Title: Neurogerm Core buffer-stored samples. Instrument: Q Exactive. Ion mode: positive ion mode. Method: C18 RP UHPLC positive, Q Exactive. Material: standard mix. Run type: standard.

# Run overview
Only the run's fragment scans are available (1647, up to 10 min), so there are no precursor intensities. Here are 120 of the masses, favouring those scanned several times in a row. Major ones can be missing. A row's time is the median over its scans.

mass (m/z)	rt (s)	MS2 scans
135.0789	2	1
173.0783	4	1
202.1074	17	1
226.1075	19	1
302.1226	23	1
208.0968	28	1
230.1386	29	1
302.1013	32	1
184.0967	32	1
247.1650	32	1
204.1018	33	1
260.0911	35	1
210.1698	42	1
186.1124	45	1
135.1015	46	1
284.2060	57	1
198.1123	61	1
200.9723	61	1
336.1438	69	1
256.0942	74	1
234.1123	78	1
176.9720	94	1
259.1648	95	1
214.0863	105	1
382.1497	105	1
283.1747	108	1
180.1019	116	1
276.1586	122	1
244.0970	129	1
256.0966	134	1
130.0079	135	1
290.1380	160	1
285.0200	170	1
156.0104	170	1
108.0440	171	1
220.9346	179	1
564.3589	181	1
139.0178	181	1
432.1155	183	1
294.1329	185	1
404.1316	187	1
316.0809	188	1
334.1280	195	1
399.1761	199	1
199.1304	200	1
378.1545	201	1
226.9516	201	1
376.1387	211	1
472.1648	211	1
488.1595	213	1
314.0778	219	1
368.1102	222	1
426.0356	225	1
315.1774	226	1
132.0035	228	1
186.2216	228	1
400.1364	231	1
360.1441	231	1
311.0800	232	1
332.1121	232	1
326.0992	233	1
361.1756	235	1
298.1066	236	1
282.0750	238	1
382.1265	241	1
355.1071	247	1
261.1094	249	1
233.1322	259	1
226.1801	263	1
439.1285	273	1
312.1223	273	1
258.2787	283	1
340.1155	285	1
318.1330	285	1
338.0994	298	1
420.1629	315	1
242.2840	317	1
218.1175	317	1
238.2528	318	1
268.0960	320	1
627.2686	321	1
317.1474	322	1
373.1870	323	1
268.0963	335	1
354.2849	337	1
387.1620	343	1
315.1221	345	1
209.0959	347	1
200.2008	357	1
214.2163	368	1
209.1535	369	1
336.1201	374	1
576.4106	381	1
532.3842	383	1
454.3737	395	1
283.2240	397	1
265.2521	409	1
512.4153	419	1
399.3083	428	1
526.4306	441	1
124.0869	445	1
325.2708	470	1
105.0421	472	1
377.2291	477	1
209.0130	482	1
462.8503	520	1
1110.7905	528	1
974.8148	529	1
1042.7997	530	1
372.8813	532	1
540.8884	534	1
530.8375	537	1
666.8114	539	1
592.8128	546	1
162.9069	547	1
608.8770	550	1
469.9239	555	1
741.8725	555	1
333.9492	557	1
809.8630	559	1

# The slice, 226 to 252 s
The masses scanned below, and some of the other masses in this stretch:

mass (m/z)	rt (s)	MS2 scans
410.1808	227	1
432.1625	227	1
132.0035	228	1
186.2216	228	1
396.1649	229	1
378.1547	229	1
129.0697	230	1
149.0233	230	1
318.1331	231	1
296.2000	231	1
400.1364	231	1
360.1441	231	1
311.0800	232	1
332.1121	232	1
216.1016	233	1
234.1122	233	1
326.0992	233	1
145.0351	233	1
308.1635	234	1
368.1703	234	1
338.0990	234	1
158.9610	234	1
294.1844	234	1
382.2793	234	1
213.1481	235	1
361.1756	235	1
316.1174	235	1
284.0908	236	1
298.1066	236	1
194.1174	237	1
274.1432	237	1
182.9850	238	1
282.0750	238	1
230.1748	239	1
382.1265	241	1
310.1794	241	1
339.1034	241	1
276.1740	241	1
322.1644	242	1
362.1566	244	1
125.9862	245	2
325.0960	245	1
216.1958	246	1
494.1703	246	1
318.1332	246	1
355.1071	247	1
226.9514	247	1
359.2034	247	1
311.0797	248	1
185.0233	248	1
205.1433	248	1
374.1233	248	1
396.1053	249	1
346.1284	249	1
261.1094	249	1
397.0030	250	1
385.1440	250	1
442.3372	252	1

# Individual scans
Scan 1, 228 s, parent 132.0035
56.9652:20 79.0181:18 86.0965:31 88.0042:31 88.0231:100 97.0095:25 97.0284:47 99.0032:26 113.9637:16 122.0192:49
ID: No confident match or formula.

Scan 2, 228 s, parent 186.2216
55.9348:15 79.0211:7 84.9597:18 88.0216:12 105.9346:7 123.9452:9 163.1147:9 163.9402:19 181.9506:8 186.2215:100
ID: Best ion formula, uncertain: C12H28N+. This spectrum alone may not be enough to confirm it.

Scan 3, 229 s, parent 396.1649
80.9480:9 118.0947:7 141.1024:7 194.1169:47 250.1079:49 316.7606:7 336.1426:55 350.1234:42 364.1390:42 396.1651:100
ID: Best ion formula, uncertain: C19H26NO8+. Another ion of the same compound would help confirm this. Estimated probability 0.84.
Peaks: 194.1169 = C11H16NO2+; 250.1079 = C13H16NO4+; 336.1426 = C17H22NO6+ (loss of C2H4O2); 350.1234 = C17H20NO7+ (loss of C2H6O); 364.1390 = C18H22NO7+ (loss of CH4O); 396.1651 = precursor

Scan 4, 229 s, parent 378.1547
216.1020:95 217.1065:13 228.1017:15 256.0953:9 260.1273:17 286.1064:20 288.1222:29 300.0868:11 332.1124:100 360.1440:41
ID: Ion formula C19H24NO7+; adduct and structure open. Estimated probability 0.99.
Peaks: 216.1020 = C13H14NO2+; 228.1017 = C14H14NO2+; 256.0953 = C15H14NO3+; 260.1273 = C15H18NO3+; 286.1064 = C16H16NO4+ (loss of C3H8O3); 288.1222 = C16H18NO4+ (loss of C3H6O3); 300.0868 = C16H14NO5+; 332.1124 = C17H18NO6+ (loss of C2H6O); 360.1440 = C19H22NO6+ (loss of H2O)

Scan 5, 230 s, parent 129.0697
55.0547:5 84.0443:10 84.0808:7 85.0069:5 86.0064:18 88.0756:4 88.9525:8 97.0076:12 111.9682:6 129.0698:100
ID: Unassigned.

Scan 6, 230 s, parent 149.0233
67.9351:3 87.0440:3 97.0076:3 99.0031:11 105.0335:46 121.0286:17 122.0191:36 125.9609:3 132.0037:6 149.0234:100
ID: Ion formula C8H5O3+; adduct and structure open. A better scan would help confirm this. Estimated probability 0.97.
Peaks: 105.0335 = C7H5O+ (loss of CO2); 121.0286 = C7H5O2+ (loss of CO); 149.0234 = precursor

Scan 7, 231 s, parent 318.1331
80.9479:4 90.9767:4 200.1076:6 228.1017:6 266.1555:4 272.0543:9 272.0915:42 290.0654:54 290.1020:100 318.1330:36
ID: Likely formula C17H19NO5 ([M+H]+, ion C17H20NO5+). Estimated probability 0.93.
Peaks: 200.1076 = C13H14NO+; 228.1017 = C14H14NO2+ (loss of C3H6O3); 272.0915 = C15H14NO4+ (loss of C2H6O); 290.1020 = C15H16NO5+ (loss of C2H4); 318.1330 = precursor

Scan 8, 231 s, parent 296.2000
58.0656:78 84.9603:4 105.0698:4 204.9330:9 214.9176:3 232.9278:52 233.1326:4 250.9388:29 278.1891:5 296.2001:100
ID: Not annotated.

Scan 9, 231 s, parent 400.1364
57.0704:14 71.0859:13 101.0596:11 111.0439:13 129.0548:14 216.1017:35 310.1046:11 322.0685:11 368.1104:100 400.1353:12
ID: Likely formula C19H23NO7 ([M+Na]+, ion C19H23NNaO7+). A better scan would help confirm this. Estimated probability 0.78.
Peaks: 57.0704 = C4H9+; 71.0859 = C5H11+; 101.0596 = C5H9O2+; 111.0439 = C6H7O2+; 129.0548 = C6H9O3+; 216.1017 = C13H14NO2+; 310.1046 = C16H17NNaO4+ (loss of C3H6O3); 368.1104 = C18H19NNaO6+ (loss of CH4O); 400.1353 = precursor

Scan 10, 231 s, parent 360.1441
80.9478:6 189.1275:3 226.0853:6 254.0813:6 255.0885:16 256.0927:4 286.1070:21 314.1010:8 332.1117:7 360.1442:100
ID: Ion formula C19H22NO6+; adduct and structure open. Estimated probability 0.94.
Peaks: 189.1275 = C13H17O+; 226.0853 = C14H12NO2+; 254.0813 = C15H12NO3+; 255.0885 = C15H13NO3+•; 286.1070 = C16H16NO4+ (loss of C3H6O2); 314.1010 = C17H16NO5+ (loss of C2H6O); 332.1117 = C17H18NO6+ (loss of C2H4); 360.1442 = precursor

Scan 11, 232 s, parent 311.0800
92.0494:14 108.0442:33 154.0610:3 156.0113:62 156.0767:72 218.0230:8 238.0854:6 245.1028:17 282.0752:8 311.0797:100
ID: [M+H]+ of Sulfadimethoxine (C12H14N4O4S); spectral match. COc1cc(NS(=O)(=O)c2ccc(N)cc2)nc(OC)n1 Could also be Sulfadoxine (COc1ncnc(NS(=O)(=O)c2ccc(N)cc2)c1OC).
Peaks: 92.0494 = C6H6N+; 108.0442 = C6H6NO+; 154.0610 = C6H8N3O2+; 156.0113 = C6H6NO2S+; 156.0767 = C6H10N3O2+; 218.0230 = C6H8N3O4S+ (loss of C6H7N); 245.1028 = C12H13N4O2+ (loss of H2O2S); 311.0797 = precursor

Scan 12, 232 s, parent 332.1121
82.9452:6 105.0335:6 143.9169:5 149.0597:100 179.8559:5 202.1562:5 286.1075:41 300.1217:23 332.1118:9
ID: Best ion formula, uncertain: C17H18NO6+. Estimated probability 0.76.
Peaks: 105.0335 = C7H5O+; 149.0597 = C9H9O2+; 286.1075 = C16H16NO4+ (loss of CH2O2); 332.1118 = precursor

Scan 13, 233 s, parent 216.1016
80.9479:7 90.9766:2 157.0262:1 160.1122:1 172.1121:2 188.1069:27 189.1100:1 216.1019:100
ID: Best ion formula, uncertain: C13H14NO2+. Estimated probability 0.53.
Peaks: 172.1121 = C12H14N+ (loss of CO2); 188.1069 = C12H14NO+ (loss of CO); 216.1019 = precursor

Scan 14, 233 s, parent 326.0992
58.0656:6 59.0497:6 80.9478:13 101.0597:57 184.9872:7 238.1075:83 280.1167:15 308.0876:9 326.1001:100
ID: Formula candidates: C16H17NNaO5+ 0.37; C13H16N3O7+ 0.11.

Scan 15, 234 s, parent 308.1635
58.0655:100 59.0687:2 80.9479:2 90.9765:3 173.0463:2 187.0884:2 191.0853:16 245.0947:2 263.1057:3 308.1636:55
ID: Ion formula C20H22NO2+; adduct and structure open. Estimated probability 0.96.
Peaks: 58.0655 = C3H8N+; 191.0853 = C15H11+; 308.1636 = precursor

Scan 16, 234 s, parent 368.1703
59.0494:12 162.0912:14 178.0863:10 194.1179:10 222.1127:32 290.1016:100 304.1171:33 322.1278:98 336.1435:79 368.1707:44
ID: Likely formula C18H25NO7 ([M+H]+, ion C18H26NO7+). Estimated probability 0.77.
Peaks: 59.0494 = C3H7O+; 162.0912 = C10H12NO+; 178.0863 = C10H12NO2+; 194.1179 = C11H16NO2+; 222.1127 = C12H16NO3+; 290.1016 = C15H16NO5+; 304.1171 = C16H18NO5+; 322.1278 = C16H20NO6+ (loss of C2H6O); 336.1435 = C17H22NO6+ (loss of CH4O); 368.1707 = precursor

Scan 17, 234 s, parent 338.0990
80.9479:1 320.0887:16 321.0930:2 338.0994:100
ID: Likely formula C17H17NO5 ([M+Na]+, ion C17H17NNaO5+). Another ion of the same compound would help confirm this. Estimated probability 0.91.
Peaks: 320.0887 = C17H15NNaO4+ (loss of H2O); 338.0994 = precursor

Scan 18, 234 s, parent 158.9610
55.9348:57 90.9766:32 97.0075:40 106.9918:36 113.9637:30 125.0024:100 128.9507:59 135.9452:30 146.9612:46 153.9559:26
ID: Reads as inorganic or metal-containing ion. Estimated probability 0.80.

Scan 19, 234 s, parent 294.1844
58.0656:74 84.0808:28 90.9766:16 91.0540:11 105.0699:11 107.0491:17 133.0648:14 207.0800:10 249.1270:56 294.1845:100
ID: Likely formula C20H23NO ([M+H]+, ion C20H24NO+). Estimated probability 0.95.
Chance of each structure for C20H23NO [M+H]+: 0.22 CN(C)CCC=C1c2ccccc2CCc2cc(O)ccc21; 0.10 CN(C)CCC=C1c2ccccc2CCc2ccc(O)cc21; 0.03 CN(C)CCC=C1c2ccccc2CCc2c(O)cccc21 (in silico); 0.65 not listed
Peaks: 58.0656 = C3H8N+; 84.0808 = C5H10N+; 91.0540 = C7H7+; 105.0699 = C8H9+; 107.0491 = C7H7O+; 133.0648 = C9H9O+; 207.0800 = C15H11O+ (loss of C5H13N); 249.1270 = C18H17O+ (loss of C2H7N); 294.1845 = precursor

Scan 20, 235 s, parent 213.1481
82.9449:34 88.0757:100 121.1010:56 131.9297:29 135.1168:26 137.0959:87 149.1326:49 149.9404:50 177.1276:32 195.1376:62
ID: Likely formula C12H20O3 ([M+H]+, ion C12H21O3+). Estimated probability 0.85.
Peaks: 121.1010 = C9H13+ (loss of C3H8O3); 135.1168 = C10H15+ (loss of C2H6O3); 137.0959 = C9H13O+ (loss of C3H8O2); 149.1326 = C11H17+ (loss of CH2O2 + H2O); 177.1276 = C12H17O+ (loss of 2 H2O); 195.1376 = C12H19O2+ (loss of H2O)

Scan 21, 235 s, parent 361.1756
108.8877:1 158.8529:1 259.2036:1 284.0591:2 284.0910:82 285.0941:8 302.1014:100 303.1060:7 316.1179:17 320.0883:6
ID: Best ion formula, uncertain: C19H25N2O5+. Estimated probability 0.61.
Peaks: 284.0910 = C16H14NO4+; 302.1014 = C16H16NO5+ (loss of C3H9N); 316.1179 = C17H18NO5+ (loss of C2H7N)

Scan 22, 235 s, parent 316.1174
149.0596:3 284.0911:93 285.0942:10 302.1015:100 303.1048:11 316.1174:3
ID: Elutes with scan 17, and the two masses fit one molecule, C17H17NO5, as [M+Na]+ there and [M+H]+ here. The ion is then C17H18NO5+.
Peaks: 284.0911 = C16H14NO4+ (loss of CH4O); 302.1015 = C16H16NO5+ (loss of CH2); 316.1174 = precursor

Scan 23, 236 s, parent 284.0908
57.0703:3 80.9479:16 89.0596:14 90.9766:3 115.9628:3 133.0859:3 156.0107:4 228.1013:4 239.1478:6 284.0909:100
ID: Not annotated.

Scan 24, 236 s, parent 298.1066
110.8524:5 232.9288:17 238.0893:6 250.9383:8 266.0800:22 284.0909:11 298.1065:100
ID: Ion formula C17H16NO4+; adduct and structure open. Another ion of the same compound would help confirm this.

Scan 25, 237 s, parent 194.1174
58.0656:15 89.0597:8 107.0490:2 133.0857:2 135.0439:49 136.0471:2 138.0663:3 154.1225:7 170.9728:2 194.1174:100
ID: Tentatively (4-carboxyphenyl)methyl-trimethylazanium, C[N+](C)(C)Cc1ccc(C(=O)O)cc1 (C11H16NO2, [M]+). Estimated probability 0.55.
Chance of each structure for C11H16NO2 [M]+: 0.55 (4-carboxyphenyl)methyl-trimethylazanium, C[N+](C)(C)Cc1ccc(C(=O)O)cc1; 0.06 (3-carboxyphenyl)methyl-trimethylazanium, C[N+](C)(C)Cc1cccc(C(=O)O)c1; 0.39 not listed
Peaks: 58.0656 = C3H8N+; 107.0490 = C7H7O+ (loss of C4H9NO); 135.0439 = C8H7O2+ (loss of C3H9N); 194.1174 = precursor

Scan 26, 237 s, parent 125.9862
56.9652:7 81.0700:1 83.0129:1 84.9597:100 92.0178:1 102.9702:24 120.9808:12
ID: Probably not a sample metabolite as such: calcium adduct ion, CaC3H4NO2+. Estimated probability 0.65.

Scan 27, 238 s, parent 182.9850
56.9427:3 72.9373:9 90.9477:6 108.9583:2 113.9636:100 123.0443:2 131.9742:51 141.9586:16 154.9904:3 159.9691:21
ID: Reads as inorganic or metal-containing ion. Estimated probability 0.80.

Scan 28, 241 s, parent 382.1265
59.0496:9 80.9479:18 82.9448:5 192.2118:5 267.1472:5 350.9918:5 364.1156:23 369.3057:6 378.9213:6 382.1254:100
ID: Mass differences fit H2O to 364.1156.

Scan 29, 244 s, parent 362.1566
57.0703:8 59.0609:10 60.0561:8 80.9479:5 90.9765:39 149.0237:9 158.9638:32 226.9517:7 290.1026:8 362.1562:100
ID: No confident match or formula.

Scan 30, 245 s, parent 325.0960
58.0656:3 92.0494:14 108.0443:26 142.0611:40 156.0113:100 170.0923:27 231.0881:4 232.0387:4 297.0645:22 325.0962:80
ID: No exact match. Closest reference: sulfacytine, CCn1ccc(NS(=O)(=O)c2ccc(N)cc2)nc1=O ([M+H]+ 295.0859), shifted by +30.0106 (+CH2O). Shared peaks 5, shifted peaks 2. That gives C13H16N4O4S ([M+H]+). The formula is firmer than the structure.
Peaks: 92.0494 = C6H6N+; 108.0443 = C6H6NO+; 142.0611 = C5H8N3O2+; 156.0113 = C6H6NO2S+; 170.0923 = C7H12N3O2+; 325.0962 = precursor

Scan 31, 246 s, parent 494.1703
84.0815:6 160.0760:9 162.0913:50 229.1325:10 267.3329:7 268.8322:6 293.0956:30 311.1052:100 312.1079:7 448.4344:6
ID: Formula candidates: C29H24N3O5+ 0.14.

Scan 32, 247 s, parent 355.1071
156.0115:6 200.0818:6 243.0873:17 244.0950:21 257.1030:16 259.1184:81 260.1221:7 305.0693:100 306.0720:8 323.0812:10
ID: Likely formula C14H18N4O5S ([M+H]+, ion C14H19N4O5S+). Estimated probability 0.97.
Peaks: 156.0115 = C6H6NO2S+; 200.0818 = C11H10N3O+; 243.0873 = C12H11N4O2+; 244.0950 = C12H12N4O2+•; 257.1030 = C13H13N4O2+; 259.1184 = C13H15N4O2+ (loss of CH4O3S); 305.0693 = C13H13N4O3S+; 323.0812 = C13H15N4O4S+ (loss of CH4O)

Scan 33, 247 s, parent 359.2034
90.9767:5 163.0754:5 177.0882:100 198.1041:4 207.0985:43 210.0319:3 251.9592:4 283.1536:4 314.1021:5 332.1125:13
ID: Ion formula C14H27N6O5+; adduct and structure open. Estimated probability 0.97.
Peaks: 163.0754 = C10H11O2+; 177.0882 = C7H9N6+; 207.0985 = C7H15N2O5+

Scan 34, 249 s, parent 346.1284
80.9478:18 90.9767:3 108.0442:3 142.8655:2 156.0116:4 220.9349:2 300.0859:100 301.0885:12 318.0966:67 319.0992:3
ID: Likely formula C18H19NO6 ([M+H]+, ion C18H20NO6+). Estimated probability 0.95.
Peaks: 300.0859 = C16H14NO5+ (loss of C2H6O); 318.0966 = C16H16NO6+ (loss of C2H4)

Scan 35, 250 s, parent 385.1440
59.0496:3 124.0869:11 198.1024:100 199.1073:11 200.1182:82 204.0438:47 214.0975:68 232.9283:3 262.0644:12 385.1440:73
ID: Likely formula C18H20N6O2S ([M+H]+, ion C18H21N6O2S+). Estimated probability 0.99.
Chance of each structure for C18H20N6O2S [M+H]+: 0.23 Cc1cc(C)nc(Nc2ccc(S(=O)(=O)Nc3nc(C)cc(C)n3)cc2)n1 (in silico); 0.77 not listed
Peaks: 124.0869 = C6H10N3+; 200.1182 = C12H14N3+; 214.0975 = C12H12N3O+; 262.0644 = C12H12N3O2S+; 385.1440 = precursor

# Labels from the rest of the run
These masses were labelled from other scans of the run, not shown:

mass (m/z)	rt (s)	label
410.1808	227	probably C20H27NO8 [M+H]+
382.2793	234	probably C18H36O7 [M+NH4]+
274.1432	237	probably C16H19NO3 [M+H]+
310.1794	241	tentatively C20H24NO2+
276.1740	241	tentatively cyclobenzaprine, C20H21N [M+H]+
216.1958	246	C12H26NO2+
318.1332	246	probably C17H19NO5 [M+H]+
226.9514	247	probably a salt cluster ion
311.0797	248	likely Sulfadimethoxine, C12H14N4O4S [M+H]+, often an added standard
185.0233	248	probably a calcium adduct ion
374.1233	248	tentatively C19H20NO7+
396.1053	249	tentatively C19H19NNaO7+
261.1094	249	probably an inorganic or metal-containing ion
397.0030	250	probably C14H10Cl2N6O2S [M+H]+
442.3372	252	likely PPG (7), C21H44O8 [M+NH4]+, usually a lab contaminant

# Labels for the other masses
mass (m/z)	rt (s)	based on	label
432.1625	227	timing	probably [M+Na]+ of the molecule that gives 410.1808 (C20H27NO8)
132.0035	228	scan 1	unknown
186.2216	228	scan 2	tentatively C12H28N+
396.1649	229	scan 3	tentatively C19H26NO8+
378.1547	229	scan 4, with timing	probably [M+H]+ of the molecule that gives 400.1364 (C19H23NO7)
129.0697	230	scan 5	unknown
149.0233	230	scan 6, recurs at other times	probably C8H5O3+ (perhaps background, or a peak's tail)
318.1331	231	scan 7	probably C17H19NO5 [M+H]+
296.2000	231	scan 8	unknown
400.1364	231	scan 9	probably C19H23NO7 [M+Na]+
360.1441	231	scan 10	C19H22NO6+
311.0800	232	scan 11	putatively Sulfadimethoxine or an isomer, C12H14N4O4S [M+H]+, often an added standard
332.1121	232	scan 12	tentatively C17H18NO6+
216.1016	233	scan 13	tentatively C13H14NO2+
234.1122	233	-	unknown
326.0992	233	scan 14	unknown
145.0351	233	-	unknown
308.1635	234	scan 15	C20H22NO2+
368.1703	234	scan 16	probably C18H25NO7 [M+H]+
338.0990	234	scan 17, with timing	probably [M+Na]+ of the molecule that gives 316.1174 (C17H17NO5)
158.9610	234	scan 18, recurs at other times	probably an inorganic or metal-containing ion (perhaps background, or a peak's tail)
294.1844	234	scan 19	probably C20H23NO [M+H]+
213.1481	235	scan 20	probably C12H20O3 [M+H]+
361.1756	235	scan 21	tentatively C19H25N2O5+
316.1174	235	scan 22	probably C17H17NO5 [M+H]+
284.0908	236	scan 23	unknown
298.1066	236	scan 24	probably C17H16NO4+
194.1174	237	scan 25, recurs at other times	tentatively (4-carboxyphenyl)methyl-trimethylazanium, C11H16NO2 [M]+, usually a lab contaminant (perhaps background, or a peak's tail)
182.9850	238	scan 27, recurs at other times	probably an inorganic or metal-containing ion (perhaps background, or a peak's tail)
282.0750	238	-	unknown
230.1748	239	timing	probably [M+NH4]+ of the molecule that gives 213.1481 (C12H20O3)
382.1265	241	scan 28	unknown
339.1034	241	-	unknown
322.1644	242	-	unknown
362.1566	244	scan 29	unknown
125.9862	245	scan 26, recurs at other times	probably a calcium adduct ion (perhaps background, or a peak's tail)
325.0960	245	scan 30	probably C13H16N4O4S [M+H]+
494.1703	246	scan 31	unknown
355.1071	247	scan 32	probably C14H18N4O5S [M+H]+
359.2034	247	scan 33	C14H27N6O5+
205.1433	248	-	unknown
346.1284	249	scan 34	probably C18H19NO6 [M+H]+
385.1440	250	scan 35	probably C18H20N6O2S [M+H]+

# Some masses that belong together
- At 227 s, 2 masses probably come from one molecule, C20H27NO8: 410.1808 [M+H]+ and 432.1625 [M+Na]+.
- At 231 s, 2 masses probably come from one molecule, C19H23NO7: 400.1364 [M+Na]+ and 378.1547 [M+H]+.
- At 235 s, 2 masses probably come from one molecule, C12H20O3: 213.1481 [M+H]+ and 230.1748 [M+NH4]+.
- At 235 s, 2 masses probably come from one molecule, C17H17NO5: 316.1174 [M+H]+ and 338.0990 [M+Na]+.